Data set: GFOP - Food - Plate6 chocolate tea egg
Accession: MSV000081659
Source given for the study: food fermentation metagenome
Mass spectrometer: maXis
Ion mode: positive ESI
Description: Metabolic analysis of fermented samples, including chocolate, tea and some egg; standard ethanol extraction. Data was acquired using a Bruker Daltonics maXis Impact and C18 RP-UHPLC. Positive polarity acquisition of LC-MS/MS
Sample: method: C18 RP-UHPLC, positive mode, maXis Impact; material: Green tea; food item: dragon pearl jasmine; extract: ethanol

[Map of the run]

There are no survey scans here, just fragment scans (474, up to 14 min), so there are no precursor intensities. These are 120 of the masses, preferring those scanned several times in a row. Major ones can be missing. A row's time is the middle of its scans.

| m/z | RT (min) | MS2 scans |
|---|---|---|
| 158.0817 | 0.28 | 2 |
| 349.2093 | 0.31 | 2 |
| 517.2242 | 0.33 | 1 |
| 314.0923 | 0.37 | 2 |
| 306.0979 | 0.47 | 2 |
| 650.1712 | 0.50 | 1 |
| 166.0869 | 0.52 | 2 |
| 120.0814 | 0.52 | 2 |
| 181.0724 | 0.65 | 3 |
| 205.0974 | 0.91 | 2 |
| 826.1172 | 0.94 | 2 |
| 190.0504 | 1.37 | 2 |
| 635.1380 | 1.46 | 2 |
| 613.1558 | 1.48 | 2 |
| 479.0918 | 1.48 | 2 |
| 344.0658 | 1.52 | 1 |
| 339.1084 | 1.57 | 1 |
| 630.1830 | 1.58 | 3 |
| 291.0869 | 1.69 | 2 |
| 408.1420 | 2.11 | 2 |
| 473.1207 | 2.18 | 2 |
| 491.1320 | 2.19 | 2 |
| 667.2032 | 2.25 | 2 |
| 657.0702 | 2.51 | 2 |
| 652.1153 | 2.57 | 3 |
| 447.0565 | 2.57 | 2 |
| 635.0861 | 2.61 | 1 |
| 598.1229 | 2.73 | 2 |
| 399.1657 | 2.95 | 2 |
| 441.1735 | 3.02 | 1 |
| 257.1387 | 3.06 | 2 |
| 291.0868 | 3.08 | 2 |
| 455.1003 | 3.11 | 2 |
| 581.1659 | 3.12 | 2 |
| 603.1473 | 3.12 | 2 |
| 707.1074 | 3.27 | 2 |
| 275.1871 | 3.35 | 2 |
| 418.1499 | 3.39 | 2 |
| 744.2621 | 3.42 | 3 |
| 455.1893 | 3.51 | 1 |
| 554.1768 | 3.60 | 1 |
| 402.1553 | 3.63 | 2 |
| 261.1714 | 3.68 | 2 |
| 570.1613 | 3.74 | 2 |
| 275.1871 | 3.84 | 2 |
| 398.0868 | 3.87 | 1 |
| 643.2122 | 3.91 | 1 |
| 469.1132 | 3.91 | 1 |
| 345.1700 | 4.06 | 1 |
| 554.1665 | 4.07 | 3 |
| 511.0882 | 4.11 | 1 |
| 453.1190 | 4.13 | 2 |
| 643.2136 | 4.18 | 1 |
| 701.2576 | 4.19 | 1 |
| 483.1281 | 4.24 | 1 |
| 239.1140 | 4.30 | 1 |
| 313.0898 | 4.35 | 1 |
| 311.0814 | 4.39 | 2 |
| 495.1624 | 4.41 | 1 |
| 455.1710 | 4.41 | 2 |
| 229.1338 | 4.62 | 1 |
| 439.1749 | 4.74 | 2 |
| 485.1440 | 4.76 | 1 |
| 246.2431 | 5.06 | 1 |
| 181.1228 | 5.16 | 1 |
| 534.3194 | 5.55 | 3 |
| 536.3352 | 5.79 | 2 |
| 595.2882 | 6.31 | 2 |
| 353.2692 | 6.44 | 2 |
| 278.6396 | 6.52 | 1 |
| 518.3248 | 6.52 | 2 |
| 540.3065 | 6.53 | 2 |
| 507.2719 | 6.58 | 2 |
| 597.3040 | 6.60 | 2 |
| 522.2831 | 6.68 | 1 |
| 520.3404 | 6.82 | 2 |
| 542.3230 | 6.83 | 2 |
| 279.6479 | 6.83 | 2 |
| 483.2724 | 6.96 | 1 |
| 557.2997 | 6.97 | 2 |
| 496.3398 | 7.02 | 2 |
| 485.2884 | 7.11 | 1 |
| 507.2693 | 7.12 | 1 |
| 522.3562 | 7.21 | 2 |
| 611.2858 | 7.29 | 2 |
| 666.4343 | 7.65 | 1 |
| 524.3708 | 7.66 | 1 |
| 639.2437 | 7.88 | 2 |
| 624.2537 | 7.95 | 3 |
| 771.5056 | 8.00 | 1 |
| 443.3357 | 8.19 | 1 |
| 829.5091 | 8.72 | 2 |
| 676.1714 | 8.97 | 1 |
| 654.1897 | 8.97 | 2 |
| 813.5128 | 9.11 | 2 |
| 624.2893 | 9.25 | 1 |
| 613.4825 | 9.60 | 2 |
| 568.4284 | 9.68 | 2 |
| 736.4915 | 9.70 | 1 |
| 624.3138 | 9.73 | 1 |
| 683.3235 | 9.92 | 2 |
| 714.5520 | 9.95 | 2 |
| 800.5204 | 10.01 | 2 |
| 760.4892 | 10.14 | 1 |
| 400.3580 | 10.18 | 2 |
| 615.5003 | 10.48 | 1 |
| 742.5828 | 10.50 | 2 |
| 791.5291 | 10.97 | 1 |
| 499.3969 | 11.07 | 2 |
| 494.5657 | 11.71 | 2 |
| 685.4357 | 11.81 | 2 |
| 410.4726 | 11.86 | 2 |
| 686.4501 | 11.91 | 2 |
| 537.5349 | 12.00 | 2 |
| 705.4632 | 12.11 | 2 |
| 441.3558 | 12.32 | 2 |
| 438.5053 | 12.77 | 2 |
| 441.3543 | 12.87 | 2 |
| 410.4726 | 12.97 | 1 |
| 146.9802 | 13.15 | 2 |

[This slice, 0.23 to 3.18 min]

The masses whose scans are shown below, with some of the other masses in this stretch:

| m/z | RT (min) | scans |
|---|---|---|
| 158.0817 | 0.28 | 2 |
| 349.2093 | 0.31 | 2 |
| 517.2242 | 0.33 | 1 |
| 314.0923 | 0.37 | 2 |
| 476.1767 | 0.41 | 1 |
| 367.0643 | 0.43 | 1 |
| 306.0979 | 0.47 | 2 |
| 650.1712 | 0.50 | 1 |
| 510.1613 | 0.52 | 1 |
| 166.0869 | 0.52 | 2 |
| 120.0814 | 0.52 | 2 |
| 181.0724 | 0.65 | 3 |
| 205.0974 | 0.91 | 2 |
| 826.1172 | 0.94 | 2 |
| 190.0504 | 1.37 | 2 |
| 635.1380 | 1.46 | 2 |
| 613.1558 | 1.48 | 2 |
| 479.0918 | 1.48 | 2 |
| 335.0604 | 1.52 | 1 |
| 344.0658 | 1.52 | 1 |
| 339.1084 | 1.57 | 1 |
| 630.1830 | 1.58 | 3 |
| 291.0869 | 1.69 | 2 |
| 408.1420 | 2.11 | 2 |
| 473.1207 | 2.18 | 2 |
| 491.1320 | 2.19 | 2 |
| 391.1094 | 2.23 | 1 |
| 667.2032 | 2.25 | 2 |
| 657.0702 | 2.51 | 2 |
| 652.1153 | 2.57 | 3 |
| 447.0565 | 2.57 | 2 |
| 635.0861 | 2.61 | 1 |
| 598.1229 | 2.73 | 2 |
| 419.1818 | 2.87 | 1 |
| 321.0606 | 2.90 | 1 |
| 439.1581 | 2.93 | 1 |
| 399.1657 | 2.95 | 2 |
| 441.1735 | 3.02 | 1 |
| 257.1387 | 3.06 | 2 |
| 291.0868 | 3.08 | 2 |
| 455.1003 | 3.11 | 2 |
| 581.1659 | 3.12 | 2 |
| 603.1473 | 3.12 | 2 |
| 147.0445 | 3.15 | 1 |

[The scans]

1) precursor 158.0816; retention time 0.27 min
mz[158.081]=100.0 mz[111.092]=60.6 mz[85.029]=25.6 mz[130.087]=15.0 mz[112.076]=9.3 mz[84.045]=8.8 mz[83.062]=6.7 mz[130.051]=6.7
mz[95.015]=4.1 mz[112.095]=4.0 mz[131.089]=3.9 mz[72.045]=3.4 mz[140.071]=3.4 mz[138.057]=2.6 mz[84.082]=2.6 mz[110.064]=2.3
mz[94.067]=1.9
Neutral losses: CO to 130.087, C2H4 to 130.051, CH2O2 to 112.076. Low-mass fragments fit 140.071 C7H10NO2+, 130.087 C6H12NO2+, 112.076 C6H10NO+, 72.045 C3H6NO+. Formula: undetermined. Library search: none.

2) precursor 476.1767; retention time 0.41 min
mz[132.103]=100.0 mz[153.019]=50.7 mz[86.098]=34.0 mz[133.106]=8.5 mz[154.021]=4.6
Ion formula probably C20H30NO12+. Class: Carboxylic acids and derivatives.
Fragment ions: m/z 132.103 C6H14NO2+; m/z 153.019 C7H5O4+

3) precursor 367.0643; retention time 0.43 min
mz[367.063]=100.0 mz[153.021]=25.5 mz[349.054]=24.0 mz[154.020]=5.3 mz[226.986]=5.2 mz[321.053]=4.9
The ion is C14H16NaO10+. A better scan would help confirm this.

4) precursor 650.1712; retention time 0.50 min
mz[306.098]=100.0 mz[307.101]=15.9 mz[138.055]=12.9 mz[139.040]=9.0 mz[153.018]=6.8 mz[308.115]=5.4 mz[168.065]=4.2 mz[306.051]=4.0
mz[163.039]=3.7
Low-mass fragments fit 139.040 C7H7O3+, 138.055 C7H8NO2+. Formula: undetermined. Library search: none.

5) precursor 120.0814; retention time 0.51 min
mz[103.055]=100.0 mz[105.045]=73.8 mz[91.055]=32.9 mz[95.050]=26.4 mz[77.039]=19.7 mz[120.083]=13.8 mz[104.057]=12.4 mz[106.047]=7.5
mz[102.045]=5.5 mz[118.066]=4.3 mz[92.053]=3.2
Ion formula probably C8H10N+. May be an in-source fragment.
Fragment ions: m/z 77.039 C6H5+ (loss of C2H5N); m/z 91.055 C7H7+ (loss of CH3N); m/z 103.055 C8H7+ (loss of NH3)

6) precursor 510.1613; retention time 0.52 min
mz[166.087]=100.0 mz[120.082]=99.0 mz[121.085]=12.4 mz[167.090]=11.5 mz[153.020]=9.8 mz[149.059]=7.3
Low-mass fragments fit 166.087 C9H12NO2+, 120.082 C8H10N+. Often a marker: 120.082 (phenylalanine immonium); isomers are possible. Formula: undetermined. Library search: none.

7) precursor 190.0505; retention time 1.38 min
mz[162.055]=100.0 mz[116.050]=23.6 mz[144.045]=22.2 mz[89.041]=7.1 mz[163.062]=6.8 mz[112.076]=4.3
Likely Kynurenic acid, O=C(O)c1cc(=O)c2ccccc2[nH]1 (C10H7NO3, [M+H]+). Class: Quinolines and derivatives.
Structure candidates for C10H7NO3 [M+H]+, most likely first: Kynurenic acid, O=C(O)c1cc(=O)c2ccccc2[nH]1 0.79; 8-hydroxy-2-quinolinecarboxylic acid, O=C(O)c1ccc2cccc(O)c2n1 0.05; something else 0.16
Fragment ions: m/z 116.050 C8H6N+ (loss of C2H2O3); m/z 144.045 C9H6NO+ (loss of CH2O2); m/z 162.055 C9H8NO2+ (loss of CO)

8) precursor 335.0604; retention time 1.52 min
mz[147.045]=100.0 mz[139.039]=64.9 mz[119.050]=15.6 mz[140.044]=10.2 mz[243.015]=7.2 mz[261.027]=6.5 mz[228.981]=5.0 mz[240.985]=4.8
Formula candidates: C11H12N4NaO7+ 0.51. The first would be C11H12N4O7 as [M+Na]+. Assuming C11H12N4NaO7+: assigned ions: 147.045 C9H7O2+, 139.039 C7H7O3+, 119.050 C8H7O+. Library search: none.

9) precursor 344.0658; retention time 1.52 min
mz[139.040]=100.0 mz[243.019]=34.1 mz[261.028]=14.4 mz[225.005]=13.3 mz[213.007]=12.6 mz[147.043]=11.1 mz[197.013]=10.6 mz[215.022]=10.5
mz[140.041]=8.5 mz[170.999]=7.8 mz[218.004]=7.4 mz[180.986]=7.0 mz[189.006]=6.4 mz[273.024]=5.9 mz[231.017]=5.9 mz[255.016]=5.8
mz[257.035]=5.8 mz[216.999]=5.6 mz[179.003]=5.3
Neutral losses: C5H7NO3 to 215.022. Low-mass fragments fit 139.040 C7H7O3+. Formula: undetermined. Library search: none.

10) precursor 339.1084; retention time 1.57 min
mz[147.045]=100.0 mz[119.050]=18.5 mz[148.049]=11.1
Tentatively 4-P-Coumaroylquinic acid, O=C(C=Cc1ccc(O)cc1)OC1C(O)CC(O)(C(=O)O)CC1O or a related isomer (C16H18O8, [M+H]+).
Fragment ions: m/z 119.050 C8H7O+; m/z 147.045 C9H7O2+

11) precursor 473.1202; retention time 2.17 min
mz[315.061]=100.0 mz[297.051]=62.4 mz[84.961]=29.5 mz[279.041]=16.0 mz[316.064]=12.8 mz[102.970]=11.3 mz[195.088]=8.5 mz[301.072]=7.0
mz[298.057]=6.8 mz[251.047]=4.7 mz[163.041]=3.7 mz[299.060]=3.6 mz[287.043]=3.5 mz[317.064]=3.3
Formula candidates: C14H27N4O10P2+ 0.60. The first would be C14H26N4O10P2 as [M+H]+. Assuming C14H27N4O10P2+: fragments: 301.072 C8H19N2O6P2+, 297.051 C6H19O9P2+, 195.088 C8H11N4O2+. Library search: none.

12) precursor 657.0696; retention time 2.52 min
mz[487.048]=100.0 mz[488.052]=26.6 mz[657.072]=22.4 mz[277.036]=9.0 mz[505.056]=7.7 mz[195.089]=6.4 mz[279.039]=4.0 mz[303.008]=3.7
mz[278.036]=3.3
Ion C27H22NaO18+, likely [M+Na]+ of C27H22O18; structure open. Class: Tannins. Another ion of the same compound would help confirm this.
Fragment ions: m/z 487.048 C20H16NaO13+; m/z 657.072 precursor

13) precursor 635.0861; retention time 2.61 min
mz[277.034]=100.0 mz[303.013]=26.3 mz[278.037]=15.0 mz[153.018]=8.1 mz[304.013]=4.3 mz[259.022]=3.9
Ion C27H23O18+, likely [M+H]+ of C27H22O18; structure open. Class: Tannins.
Fragment ions: m/z 153.018 C7H5O4+; m/z 277.034 C13H9O7+

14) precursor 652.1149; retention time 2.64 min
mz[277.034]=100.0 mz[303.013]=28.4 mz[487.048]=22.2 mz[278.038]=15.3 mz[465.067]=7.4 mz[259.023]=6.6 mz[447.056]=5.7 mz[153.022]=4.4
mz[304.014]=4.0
Appears at about the same time as scan 12, and together they fit one molecule, C27H22O18, as [M+Na]+ there and [M+NH4]+ here. That would make the ion C27H26NO18+.

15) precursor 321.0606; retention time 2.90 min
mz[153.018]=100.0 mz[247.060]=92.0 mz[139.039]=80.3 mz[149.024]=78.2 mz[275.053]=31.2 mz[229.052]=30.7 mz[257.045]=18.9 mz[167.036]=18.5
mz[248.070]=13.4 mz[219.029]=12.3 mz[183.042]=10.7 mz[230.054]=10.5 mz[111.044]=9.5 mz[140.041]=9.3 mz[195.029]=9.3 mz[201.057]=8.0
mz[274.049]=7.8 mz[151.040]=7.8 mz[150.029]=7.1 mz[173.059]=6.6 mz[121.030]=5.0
[M+H]+ of C15H12O8; best candidate, uncertain: Dihydromyricetin, O=C1c2c(O)cc(O)cc2OC(c2cc(O)c(O)c(O)c2)C1O. Class: Flavonoids.
Structure candidates for C15H12O8 [M+H]+, most likely first: Dihydromyricetin, O=C1c2c(O)cc(O)cc2OC(c2cc(O)c(O)c(O)c2)C1O 0.65; O=C1C(O)c2c(O)cc(O)cc2OC1c1ccc(O)c(O)c1O 0.15; O=C1c2c(O)cc(O)cc2OC(c2cc(O)c(O)cc2O)C1O 0.05; O=C1c2c(O)cc(O)cc2OC(c2c(O)cc(O)cc2O)C1O 0.05; something else 0.10
Fragment ions: m/z 111.044 C6H7O2+; m/z 139.039 C7H7O3+; m/z 149.024 C8H5O3+; m/z 153.018 C7H5O4+; m/z 195.029 C9H7O5+; m/z 219.029 C11H7O5+; m/z 247.060 C13H11O5+ (loss of C2H2O3); m/z 257.045 C14H9O5+ (loss of CH2O2 + H2O)

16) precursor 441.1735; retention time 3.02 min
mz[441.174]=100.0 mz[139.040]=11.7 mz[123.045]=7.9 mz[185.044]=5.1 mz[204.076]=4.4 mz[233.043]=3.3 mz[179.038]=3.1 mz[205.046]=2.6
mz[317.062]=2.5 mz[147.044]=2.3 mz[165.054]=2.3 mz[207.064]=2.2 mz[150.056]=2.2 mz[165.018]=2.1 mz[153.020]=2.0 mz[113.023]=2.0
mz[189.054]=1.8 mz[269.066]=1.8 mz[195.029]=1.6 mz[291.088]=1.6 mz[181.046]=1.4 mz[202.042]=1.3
Tentatively COc1cc(CCCO)ccc1OC(CO)COC1OC(CO)C(O)C(O)C1O or a related isomer (C19H30O10, [M+Na]+).
Structure candidates for C19H30O10 [M+Na]+, most likely first: COc1cc(CCCO)ccc1OC(CO)COC1OC(CO)C(O)C(O)C1O 0.10; something else 0.90
Fragment ions: m/z 123.045 C7H7O2+; m/z 139.040 C7H7O3+; m/z 147.044 C9H7O2+; m/z 165.018 C8H5O4+; m/z 195.029 C9H7O5+; m/z 204.076 C10H13NaO3+•; m/z 207.064 C9H12NaO4+; m/z 233.043 C10H10NaO5+; m/z 269.066 C12H13O7+; m/z 441.174 precursor

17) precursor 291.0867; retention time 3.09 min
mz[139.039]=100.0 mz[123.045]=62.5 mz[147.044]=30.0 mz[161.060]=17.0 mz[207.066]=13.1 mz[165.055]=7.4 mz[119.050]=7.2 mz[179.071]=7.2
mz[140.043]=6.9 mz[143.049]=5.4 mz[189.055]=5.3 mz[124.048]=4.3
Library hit: epicatechin; C15H14O6; [M+H]+; Oc1cc(O)c2c(c1)OC(c1ccc(O)c(O)c1)C(O)C2. Ambiguous: 3`,4,4`,5,7-Pentahydroxyflavan (Oc1cc(O)c2c(c1)OC(c1ccc(O)c(O)c1)CC2O) fits too. (Phenylpropanoids and polyketides / Flavonoids).
Fragment ions: m/z 119.050 C8H7O+; m/z 123.045 C7H7O2+; m/z 139.039 C7H7O3+; m/z 143.049 C10H7O+; m/z 147.044 C9H7O2+; m/z 161.060 C10H9O2+; m/z 165.055 C9H9O3+; m/z 179.071 C10H11O3+; m/z 189.055 C11H9O3+; m/z 207.066 C11H11O4+ (loss of C4H4O2)

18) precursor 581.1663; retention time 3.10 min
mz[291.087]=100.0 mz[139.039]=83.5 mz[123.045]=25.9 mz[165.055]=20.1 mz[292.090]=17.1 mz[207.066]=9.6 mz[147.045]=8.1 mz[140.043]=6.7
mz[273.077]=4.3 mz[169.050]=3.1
Comes out with scan 17, and together they fit one molecule, C15H14O6, as [M+H]+ there and [2M+H]+ here. So this ion is probably C30H29O12+.
Fragment ions: m/z 123.045 C7H7O2+; m/z 139.039 C7H7O3+; m/z 147.045 C9H7O2+; m/z 165.055 C9H9O3+; m/z 207.066 C11H11O4+; m/z 273.077 C15H13O5+; m/z 291.087 C15H15O6+

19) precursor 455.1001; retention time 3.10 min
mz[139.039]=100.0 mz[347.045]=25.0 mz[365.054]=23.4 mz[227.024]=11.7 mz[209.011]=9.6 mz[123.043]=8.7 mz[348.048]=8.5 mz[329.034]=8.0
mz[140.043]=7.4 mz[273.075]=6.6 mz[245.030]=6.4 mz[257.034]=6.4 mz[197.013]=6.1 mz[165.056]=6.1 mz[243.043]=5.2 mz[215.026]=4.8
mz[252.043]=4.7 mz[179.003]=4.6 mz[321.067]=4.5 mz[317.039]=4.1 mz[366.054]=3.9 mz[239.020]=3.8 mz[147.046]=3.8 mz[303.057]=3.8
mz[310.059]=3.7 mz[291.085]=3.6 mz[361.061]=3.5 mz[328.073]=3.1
Low-mass fragments fit 139.039 C7H7O3+. Formula candidates: C19H20N4NaO6S+ 0.09. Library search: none.

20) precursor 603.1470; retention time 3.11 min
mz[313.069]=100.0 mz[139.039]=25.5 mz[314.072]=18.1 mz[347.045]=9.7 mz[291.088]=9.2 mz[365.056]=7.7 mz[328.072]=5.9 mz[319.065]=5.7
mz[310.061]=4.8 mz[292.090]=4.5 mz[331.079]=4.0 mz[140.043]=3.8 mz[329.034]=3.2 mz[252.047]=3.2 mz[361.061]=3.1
Appears at about the same time as scan 17, and the two masses fit one molecule, C15H14O6, as [M+H]+ there and [2M+Na]+ here. That would make the ion C30H28NaO12+.
Fragment ions: m/z 139.039 C7H7O3+; m/z 291.088 C15H15O6+; m/z 313.069 C15H14NaO6+; m/z 319.065 C10H16NaO10+; m/z 331.079 C15H16NaO7+

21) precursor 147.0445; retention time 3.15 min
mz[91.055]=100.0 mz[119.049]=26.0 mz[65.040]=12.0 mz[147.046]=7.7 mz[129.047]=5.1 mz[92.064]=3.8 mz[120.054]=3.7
The ion is C9H7O2+.
Fragment ions: m/z 91.055 C7H7+ (loss of C2O2); m/z 119.049 C8H7O+ (loss of CO); m/z 147.046 precursor

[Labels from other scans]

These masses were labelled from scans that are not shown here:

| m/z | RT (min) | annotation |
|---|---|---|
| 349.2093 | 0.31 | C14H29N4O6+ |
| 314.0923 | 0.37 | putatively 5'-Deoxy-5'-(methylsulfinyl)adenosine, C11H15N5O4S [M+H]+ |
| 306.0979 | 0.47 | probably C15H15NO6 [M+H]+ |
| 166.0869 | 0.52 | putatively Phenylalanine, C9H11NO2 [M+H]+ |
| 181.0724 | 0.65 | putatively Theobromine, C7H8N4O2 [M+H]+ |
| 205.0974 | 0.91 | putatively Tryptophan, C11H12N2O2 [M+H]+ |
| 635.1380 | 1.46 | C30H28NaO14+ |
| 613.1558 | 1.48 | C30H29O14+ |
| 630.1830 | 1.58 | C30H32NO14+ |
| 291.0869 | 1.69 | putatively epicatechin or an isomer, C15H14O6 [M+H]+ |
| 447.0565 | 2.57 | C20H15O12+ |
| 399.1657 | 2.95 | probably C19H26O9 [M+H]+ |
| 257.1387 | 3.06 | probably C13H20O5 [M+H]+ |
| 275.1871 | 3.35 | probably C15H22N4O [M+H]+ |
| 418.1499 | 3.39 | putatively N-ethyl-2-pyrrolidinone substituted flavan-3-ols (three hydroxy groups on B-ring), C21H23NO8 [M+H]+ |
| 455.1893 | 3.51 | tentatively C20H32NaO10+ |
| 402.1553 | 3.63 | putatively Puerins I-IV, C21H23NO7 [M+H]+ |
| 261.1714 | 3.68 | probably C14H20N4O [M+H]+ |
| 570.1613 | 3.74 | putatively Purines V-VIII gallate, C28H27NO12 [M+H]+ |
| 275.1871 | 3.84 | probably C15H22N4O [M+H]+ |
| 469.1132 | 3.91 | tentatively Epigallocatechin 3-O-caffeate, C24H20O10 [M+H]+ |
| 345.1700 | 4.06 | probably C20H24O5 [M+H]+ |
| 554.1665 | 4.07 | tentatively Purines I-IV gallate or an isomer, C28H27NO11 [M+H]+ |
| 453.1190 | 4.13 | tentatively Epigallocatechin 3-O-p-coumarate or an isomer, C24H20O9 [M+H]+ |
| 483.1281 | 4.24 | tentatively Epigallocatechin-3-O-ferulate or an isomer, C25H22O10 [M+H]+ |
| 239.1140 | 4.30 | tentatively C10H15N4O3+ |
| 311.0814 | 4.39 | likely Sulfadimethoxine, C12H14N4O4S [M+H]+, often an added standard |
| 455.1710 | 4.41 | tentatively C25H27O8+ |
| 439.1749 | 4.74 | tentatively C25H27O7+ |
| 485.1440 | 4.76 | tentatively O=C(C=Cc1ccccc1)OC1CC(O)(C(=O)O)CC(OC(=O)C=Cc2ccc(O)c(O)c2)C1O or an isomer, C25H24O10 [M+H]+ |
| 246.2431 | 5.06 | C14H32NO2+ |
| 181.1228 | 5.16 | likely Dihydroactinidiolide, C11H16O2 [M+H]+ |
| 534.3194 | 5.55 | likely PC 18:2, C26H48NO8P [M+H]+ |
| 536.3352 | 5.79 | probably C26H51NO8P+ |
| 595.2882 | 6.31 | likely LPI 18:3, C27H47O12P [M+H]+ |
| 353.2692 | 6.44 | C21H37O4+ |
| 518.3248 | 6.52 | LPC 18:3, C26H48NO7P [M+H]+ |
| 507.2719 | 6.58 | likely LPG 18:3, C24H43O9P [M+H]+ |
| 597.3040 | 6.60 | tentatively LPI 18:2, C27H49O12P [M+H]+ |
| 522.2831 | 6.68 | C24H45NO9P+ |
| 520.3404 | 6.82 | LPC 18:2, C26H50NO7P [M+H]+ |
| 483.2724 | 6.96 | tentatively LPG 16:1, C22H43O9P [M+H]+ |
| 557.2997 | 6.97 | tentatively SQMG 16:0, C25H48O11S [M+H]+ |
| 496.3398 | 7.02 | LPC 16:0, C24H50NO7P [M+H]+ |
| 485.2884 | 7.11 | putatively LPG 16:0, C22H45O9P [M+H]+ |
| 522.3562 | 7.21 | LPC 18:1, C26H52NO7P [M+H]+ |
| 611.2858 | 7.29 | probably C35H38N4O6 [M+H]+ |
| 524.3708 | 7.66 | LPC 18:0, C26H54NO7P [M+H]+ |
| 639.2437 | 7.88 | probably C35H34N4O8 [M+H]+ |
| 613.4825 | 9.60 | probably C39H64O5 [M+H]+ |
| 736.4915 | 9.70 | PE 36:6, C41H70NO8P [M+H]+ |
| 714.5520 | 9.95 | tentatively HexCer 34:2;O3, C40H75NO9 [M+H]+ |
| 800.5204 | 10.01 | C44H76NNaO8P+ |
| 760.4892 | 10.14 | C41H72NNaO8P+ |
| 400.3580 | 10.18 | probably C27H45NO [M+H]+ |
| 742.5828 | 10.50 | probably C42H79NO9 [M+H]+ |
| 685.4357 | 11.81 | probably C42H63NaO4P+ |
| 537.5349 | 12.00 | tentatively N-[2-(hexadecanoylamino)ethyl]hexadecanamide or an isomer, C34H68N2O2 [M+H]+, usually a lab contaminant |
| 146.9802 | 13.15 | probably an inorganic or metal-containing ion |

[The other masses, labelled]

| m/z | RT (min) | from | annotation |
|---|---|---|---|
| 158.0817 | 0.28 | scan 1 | unassigned |
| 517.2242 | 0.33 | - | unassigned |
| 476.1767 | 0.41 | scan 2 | tentatively C20H30NO12+ |
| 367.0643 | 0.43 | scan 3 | probably C14H16NaO10+ |
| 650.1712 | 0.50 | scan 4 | unassigned |
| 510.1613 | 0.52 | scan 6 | unassigned |
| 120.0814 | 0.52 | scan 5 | tentatively C8H10N+ |
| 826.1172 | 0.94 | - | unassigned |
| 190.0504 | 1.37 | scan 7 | likely Kynurenic acid, C10H7NO3 [M+H]+ |
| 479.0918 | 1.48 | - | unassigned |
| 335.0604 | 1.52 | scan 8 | unassigned |
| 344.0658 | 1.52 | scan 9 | unassigned |
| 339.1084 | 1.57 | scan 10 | tentatively 4-P-Coumaroylquinic acid or an isomer, C16H18O8 [M+H]+ |
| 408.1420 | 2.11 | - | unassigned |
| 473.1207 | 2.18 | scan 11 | unassigned |
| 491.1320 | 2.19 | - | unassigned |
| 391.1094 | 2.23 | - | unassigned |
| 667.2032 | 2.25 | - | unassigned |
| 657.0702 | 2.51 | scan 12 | probably C27H22O18 [M+Na]+ |
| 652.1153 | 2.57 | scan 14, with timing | probably [M+NH4]+ of the molecule that gives 657.0702 (C27H22O18) |
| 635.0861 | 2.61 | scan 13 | probably C27H22O18 [M+H]+ |
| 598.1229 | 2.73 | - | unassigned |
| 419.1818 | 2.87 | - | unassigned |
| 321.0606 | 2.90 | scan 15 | tentatively Dihydromyricetin, C15H12O8 [M+H]+ |
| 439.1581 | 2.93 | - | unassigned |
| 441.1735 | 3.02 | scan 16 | tentatively COc1cc(CCCO)ccc1OC(CO)COC1OC(CO)C(O)C(O)C1O or an isomer, C19H30O10 [M+Na]+ |
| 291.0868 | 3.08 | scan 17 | putatively epicatechin or an isomer, C15H14O6 [M+H]+ |
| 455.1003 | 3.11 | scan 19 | unassigned |
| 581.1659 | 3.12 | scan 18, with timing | probably [2M+H]+ of the molecule that gives 291.0868 (putatively epicatechin or an isomer) |
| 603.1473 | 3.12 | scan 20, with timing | probably [2M+Na]+ of the molecule that gives 291.0868 (putatively epicatechin or an isomer) |
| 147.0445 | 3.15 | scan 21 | C9H7O2+ |
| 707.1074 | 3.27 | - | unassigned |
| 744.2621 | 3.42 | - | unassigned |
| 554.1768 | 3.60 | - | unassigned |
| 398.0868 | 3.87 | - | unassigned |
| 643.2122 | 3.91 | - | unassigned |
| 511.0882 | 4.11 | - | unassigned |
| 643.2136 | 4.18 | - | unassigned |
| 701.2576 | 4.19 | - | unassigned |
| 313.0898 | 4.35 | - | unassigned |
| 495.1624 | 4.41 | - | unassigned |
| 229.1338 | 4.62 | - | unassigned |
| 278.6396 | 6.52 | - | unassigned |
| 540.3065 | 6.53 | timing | probably [M+Na]+ of the molecule that gives 518.3248 (LPC 18:3) |
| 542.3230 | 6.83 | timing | probably [M+Na]+ of the molecule that gives 520.3404 (LPC 18:2) |
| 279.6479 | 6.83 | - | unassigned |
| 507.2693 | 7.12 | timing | probably [M+Na]+ of the molecule that gives 485.2884 (putatively LPG 16:0) |
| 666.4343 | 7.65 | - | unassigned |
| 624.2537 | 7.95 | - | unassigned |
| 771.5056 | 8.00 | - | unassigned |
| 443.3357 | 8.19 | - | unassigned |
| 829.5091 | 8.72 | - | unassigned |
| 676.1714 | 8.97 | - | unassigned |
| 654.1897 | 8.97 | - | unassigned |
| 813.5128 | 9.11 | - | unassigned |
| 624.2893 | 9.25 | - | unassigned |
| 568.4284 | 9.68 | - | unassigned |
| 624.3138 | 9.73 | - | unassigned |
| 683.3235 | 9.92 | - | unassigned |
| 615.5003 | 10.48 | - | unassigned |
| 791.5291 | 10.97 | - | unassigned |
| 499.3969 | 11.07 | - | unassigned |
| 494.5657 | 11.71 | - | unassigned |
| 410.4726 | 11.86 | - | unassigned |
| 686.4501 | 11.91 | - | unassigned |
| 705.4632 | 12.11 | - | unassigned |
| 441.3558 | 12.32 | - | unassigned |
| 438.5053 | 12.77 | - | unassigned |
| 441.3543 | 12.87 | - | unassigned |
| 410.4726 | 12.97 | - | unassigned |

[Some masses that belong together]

- At 2.51 min, 2 masses probably come from one molecule, C27H22O18: 657.0702 [M+Na]+ and 652.1153 [M+NH4]+.
- At 3.08 min, 3 masses probably come from one molecule, putatively epicatechin or an isomer (C15H14O6): 291.0868 [M+H]+, 581.1659 [2M+H]+ and 603.1473 [2M+Na]+.
- At 6.52 min, 2 masses probably come from one molecule, LPC 18:3 (C26H48NO7P): 518.3248 [M+H]+ and 540.3065 [M+Na]+.
- At 6.82 min, 2 masses probably come from one molecule, LPC 18:2 (C26H50NO7P): 520.3404 [M+H]+ and 542.3230 [M+Na]+.
- At 7.11 min, 2 masses probably come from one molecule, putatively LPG 16:0 (C22H45O9P): 485.2884 [M+H]+ and 507.2693 [M+Na]+.